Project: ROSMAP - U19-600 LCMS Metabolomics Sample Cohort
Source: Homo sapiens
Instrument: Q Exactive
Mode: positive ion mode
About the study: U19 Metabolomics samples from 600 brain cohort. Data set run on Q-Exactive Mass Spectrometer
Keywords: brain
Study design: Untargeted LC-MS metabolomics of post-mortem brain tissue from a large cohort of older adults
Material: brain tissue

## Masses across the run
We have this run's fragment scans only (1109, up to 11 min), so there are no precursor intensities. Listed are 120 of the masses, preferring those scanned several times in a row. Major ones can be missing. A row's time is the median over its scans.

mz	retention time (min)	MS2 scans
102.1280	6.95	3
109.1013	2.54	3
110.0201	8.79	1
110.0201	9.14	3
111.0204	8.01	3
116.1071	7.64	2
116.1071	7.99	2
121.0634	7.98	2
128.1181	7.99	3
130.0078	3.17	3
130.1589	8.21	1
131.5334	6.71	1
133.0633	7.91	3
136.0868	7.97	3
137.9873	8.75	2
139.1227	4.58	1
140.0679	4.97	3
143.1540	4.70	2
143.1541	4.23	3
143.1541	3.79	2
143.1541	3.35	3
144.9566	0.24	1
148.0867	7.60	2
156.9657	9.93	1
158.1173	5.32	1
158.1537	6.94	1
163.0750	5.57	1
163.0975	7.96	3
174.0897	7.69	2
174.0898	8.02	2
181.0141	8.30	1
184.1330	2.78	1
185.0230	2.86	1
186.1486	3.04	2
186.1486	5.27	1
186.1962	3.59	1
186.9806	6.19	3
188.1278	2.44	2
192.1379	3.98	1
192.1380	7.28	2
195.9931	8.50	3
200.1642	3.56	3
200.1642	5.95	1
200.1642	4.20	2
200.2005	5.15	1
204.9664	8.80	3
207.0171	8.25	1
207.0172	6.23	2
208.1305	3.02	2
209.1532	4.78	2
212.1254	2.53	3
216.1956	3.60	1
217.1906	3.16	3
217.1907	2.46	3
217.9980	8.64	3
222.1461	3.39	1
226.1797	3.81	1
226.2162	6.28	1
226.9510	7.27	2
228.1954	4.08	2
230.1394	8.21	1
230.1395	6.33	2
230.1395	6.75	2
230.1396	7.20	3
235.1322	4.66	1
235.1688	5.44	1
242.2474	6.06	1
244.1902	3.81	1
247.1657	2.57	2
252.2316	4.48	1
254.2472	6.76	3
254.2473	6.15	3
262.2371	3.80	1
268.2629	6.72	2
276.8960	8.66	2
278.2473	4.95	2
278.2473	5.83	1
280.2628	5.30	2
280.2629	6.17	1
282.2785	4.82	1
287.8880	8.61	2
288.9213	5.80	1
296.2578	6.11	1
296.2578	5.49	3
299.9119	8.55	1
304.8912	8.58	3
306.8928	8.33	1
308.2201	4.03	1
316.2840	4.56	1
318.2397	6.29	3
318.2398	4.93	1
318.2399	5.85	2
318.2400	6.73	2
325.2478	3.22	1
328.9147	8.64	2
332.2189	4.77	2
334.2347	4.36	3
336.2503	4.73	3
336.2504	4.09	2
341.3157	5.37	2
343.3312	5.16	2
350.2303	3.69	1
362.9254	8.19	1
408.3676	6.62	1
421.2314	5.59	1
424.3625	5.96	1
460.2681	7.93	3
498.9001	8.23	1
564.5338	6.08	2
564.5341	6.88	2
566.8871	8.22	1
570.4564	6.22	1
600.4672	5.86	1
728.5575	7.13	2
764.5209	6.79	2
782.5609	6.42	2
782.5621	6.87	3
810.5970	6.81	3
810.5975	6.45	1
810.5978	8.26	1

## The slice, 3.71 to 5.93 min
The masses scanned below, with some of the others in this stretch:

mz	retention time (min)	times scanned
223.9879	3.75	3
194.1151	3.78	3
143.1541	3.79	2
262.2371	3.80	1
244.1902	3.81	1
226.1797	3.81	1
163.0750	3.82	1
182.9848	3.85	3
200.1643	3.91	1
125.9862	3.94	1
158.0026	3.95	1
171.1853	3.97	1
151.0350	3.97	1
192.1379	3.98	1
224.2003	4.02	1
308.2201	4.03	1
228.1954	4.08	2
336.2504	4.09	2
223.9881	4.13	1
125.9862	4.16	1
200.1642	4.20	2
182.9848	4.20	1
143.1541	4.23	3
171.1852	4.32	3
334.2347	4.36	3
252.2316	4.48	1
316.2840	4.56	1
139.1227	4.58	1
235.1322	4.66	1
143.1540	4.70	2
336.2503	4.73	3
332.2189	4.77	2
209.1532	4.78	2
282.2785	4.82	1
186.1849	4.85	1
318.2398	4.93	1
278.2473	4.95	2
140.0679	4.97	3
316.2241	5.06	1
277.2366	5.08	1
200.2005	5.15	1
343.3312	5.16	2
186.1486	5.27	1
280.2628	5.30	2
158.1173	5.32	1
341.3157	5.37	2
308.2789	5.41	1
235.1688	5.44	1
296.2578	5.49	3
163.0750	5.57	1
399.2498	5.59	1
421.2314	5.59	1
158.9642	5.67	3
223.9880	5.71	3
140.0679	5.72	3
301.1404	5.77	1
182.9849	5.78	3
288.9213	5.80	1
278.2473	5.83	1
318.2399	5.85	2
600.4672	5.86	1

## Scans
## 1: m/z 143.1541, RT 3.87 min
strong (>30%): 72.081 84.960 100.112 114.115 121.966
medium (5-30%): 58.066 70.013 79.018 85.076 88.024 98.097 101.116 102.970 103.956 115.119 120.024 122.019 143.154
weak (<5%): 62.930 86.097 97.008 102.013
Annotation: Ion C8H19N2+, likely [M+H]+ of C8H18N2; structure open.
Fragment ions:
58.066: C3H8N+
72.081: C4H10N+
85.076: C4H9N2+
86.097: C5H12N+
98.097: C6H12N+
100.112: C6H14N+
143.154: precursor

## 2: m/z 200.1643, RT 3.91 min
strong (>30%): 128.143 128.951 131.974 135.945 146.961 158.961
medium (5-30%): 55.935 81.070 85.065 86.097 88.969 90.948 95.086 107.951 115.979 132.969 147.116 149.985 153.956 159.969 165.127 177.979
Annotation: Tentative composition C11H22NO2+. Much of the strong signal is not assigned to this ion.

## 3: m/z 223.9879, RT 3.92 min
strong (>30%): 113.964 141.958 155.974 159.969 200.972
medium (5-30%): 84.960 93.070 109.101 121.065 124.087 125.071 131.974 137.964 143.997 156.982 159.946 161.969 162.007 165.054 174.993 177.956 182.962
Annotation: Likely inorganic or metal-containing ion.

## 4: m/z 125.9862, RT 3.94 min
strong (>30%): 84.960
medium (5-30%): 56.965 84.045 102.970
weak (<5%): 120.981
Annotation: Likely calcium adduct ion: CaC3H4NO2+.

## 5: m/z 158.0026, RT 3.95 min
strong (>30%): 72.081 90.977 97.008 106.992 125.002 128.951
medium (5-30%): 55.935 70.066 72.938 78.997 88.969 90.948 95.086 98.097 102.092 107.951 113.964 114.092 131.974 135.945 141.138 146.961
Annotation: No formula scored well. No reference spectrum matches.

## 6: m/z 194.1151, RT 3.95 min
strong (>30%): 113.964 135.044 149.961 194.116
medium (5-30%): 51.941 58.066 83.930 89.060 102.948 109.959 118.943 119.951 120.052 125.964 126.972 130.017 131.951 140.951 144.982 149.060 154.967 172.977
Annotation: Likely inorganic or metal-containing ion. This scan alone may not settle the call.

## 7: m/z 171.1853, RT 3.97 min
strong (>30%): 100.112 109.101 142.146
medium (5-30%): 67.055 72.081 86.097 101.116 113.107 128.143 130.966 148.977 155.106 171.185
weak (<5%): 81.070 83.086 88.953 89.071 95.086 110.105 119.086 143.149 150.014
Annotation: Ion C10H23N2+, likely [M+H]+ of C10H22N2; structure open.
Fragment ions:
67.055: C5H7+
72.081: C4H10N+
83.086: C6H11+
86.097: C5H12N+
100.112: C6H14N+
113.107: C6H13N2+
128.143: C8H18N+
171.185: precursor

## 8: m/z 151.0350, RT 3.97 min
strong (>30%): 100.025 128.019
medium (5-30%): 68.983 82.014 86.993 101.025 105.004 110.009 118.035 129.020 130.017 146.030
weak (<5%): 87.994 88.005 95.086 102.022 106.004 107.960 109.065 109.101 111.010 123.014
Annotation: Likely magnesium adduct ion: MgC5H7N2O2+.

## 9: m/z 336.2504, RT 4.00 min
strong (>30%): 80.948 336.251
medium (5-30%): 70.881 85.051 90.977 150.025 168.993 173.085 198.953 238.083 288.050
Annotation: Ion formula C18H35NNaO3+; adduct and structure open. This ion alone may not settle the call.

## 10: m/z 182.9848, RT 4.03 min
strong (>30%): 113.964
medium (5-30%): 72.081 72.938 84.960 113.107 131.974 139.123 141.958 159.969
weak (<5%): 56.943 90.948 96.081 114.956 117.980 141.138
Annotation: Likely inorganic or metal-containing ion.

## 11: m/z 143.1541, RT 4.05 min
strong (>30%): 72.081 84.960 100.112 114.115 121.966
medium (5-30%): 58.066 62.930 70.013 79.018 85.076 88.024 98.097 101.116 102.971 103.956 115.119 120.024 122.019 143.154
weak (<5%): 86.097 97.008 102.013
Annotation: Ion C8H19N2+, likely [M+H]+ of C8H18N2; structure open.
Fragment ions:
58.066: C3H8N+
72.081: C4H10N+
85.076: C4H9N2+
86.097: C5H12N+
98.097: C6H12N+
100.112: C6H14N+
143.154: precursor

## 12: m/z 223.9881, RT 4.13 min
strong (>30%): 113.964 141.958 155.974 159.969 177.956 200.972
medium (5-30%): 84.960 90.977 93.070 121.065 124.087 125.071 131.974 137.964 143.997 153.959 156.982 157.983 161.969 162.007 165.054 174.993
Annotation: Likely inorganic or metal-containing ion.

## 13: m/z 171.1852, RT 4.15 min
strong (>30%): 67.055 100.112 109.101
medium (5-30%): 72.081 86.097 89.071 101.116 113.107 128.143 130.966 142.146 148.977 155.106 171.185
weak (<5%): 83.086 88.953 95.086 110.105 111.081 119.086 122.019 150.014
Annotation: Ion C10H23N2+, likely [M+H]+ of C10H22N2; structure open.
Fragment ions:
67.055: C5H7+
72.081: C4H10N+
83.086: C6H11+
86.097: C5H12N+
100.112: C6H14N+
113.107: C6H13N2+
128.143: C8H18N+
171.185: precursor

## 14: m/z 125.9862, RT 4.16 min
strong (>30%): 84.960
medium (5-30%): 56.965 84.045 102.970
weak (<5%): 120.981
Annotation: Likely calcium adduct ion: CaC3H4NO2+.

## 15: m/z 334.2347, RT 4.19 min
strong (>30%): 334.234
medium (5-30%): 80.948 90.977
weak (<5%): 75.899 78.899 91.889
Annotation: Tentative composition C18H33NNaO3+. This scan alone may not settle the call.

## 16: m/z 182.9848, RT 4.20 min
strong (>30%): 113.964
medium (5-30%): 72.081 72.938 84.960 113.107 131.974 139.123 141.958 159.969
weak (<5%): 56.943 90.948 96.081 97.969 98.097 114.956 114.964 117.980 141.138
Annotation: Likely inorganic or metal-containing ion.

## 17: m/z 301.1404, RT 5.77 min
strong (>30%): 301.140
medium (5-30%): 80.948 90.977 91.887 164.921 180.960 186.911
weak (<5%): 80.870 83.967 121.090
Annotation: Ion formula C16H22NaO4+; adduct and structure open. This scan alone may not settle the call.

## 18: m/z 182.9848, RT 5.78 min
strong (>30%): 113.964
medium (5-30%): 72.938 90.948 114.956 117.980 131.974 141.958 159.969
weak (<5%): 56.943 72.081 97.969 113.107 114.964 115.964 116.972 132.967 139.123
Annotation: Likely inorganic or metal-containing ion.

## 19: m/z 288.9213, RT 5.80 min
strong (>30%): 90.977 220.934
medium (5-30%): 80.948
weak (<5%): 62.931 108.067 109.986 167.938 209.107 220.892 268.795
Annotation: Likely inorganic or metal-containing ion.

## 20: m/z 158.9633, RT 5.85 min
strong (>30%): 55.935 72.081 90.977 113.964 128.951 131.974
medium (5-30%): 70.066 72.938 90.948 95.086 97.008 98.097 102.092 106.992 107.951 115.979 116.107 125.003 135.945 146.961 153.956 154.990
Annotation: Likely salt cluster ion. This scan alone may not settle the call.

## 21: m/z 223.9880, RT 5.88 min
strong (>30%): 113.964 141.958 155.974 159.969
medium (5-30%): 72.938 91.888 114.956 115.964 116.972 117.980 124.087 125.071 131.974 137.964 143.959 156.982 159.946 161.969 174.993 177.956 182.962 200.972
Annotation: Likely inorganic or metal-containing ion.

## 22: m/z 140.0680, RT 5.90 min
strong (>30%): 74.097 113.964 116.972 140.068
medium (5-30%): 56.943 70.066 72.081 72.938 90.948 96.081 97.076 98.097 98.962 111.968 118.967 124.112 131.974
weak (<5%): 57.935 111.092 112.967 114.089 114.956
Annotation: No formula scored well. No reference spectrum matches.

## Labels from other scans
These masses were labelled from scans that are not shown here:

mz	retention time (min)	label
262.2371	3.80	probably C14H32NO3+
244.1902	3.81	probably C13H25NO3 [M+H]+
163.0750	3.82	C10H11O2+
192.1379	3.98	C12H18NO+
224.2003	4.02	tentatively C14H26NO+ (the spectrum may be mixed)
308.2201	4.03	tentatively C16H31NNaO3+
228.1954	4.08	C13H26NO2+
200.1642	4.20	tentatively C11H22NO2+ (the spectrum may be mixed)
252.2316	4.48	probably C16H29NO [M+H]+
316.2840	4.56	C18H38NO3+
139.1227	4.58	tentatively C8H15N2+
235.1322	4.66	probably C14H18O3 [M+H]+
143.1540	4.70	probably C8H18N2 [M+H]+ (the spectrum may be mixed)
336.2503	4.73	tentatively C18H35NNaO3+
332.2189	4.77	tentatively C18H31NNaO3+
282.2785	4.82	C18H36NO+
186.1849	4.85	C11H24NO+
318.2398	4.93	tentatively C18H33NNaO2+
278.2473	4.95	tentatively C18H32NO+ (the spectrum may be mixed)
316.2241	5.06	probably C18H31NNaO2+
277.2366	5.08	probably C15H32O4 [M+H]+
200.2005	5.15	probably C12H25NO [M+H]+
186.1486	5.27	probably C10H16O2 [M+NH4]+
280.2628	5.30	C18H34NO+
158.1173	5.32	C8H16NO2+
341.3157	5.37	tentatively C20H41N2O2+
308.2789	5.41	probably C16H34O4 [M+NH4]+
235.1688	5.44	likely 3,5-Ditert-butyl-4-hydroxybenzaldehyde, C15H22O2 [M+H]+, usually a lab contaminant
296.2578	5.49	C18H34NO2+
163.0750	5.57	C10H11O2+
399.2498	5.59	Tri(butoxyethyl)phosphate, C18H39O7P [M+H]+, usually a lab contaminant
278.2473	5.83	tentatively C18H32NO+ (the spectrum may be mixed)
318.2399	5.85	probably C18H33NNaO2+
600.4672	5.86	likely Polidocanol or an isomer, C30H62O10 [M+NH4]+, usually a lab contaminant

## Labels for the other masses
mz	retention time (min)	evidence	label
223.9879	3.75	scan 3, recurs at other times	probably an inorganic or metal-containing ion (perhaps background, or a peak's tail)
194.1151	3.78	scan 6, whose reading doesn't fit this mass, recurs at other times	unknown (perhaps background, or a peak's tail)
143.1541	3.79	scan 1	probably C8H18N2 [M+H]+
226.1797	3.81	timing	probably [M+H-H2O]+ of the molecule that gives 244.1902 (C13H25NO3)
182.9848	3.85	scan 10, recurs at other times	probably an inorganic or metal-containing ion (perhaps background, or a peak's tail)
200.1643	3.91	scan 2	tentatively C11H22NO2+ (the spectrum may be mixed)
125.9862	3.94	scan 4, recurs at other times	probably a calcium adduct ion (perhaps background, or a peak's tail)
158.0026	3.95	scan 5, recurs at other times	unknown (perhaps background, or a peak's tail)
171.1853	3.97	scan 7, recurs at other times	probably C10H22N2 [M+H]+ (perhaps background, or a peak's tail)
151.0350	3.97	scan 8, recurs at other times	probably a magnesium adduct ion (perhaps background, or a peak's tail)
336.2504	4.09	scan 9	probably C18H35NNaO3+
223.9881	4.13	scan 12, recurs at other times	probably an inorganic or metal-containing ion (perhaps background, or a peak's tail)
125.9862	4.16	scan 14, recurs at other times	probably a calcium adduct ion (perhaps background, or a peak's tail)
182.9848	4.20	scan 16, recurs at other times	probably an inorganic or metal-containing ion (perhaps background, or a peak's tail)
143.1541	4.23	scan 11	probably C8H18N2 [M+H]+
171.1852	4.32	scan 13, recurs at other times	probably C10H22N2 [M+H]+ (perhaps background, or a peak's tail)
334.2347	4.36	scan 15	tentatively C18H33NNaO3+
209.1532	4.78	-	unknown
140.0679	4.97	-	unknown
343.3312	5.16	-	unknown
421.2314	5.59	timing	probably [M+Na]+ of the molecule that gives 399.2498 (Tri(butoxyethyl)phosphate), usually a lab contaminant
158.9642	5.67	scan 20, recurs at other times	probably a salt cluster ion (perhaps background, or a peak's tail)
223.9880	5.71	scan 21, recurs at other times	probably an inorganic or metal-containing ion (perhaps background, or a peak's tail)
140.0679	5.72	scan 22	unknown
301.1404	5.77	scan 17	probably C16H22NaO4+
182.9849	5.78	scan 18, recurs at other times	probably an inorganic or metal-containing ion (perhaps background, or a peak's tail)
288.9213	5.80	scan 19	probably an inorganic or metal-containing ion

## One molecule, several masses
- At 3.81 min, 2 masses probably come from one molecule, C13H25NO3: 244.1902 [M+H]+ and 226.1797 [M+H-H2O]+.
- At 5.59 min, 2 masses probably come from one molecule, Tri(butoxyethyl)phosphate (C18H39O7P), usually a lab contaminant: 399.2498 [M+H]+ and 421.2314 [M+Na]+.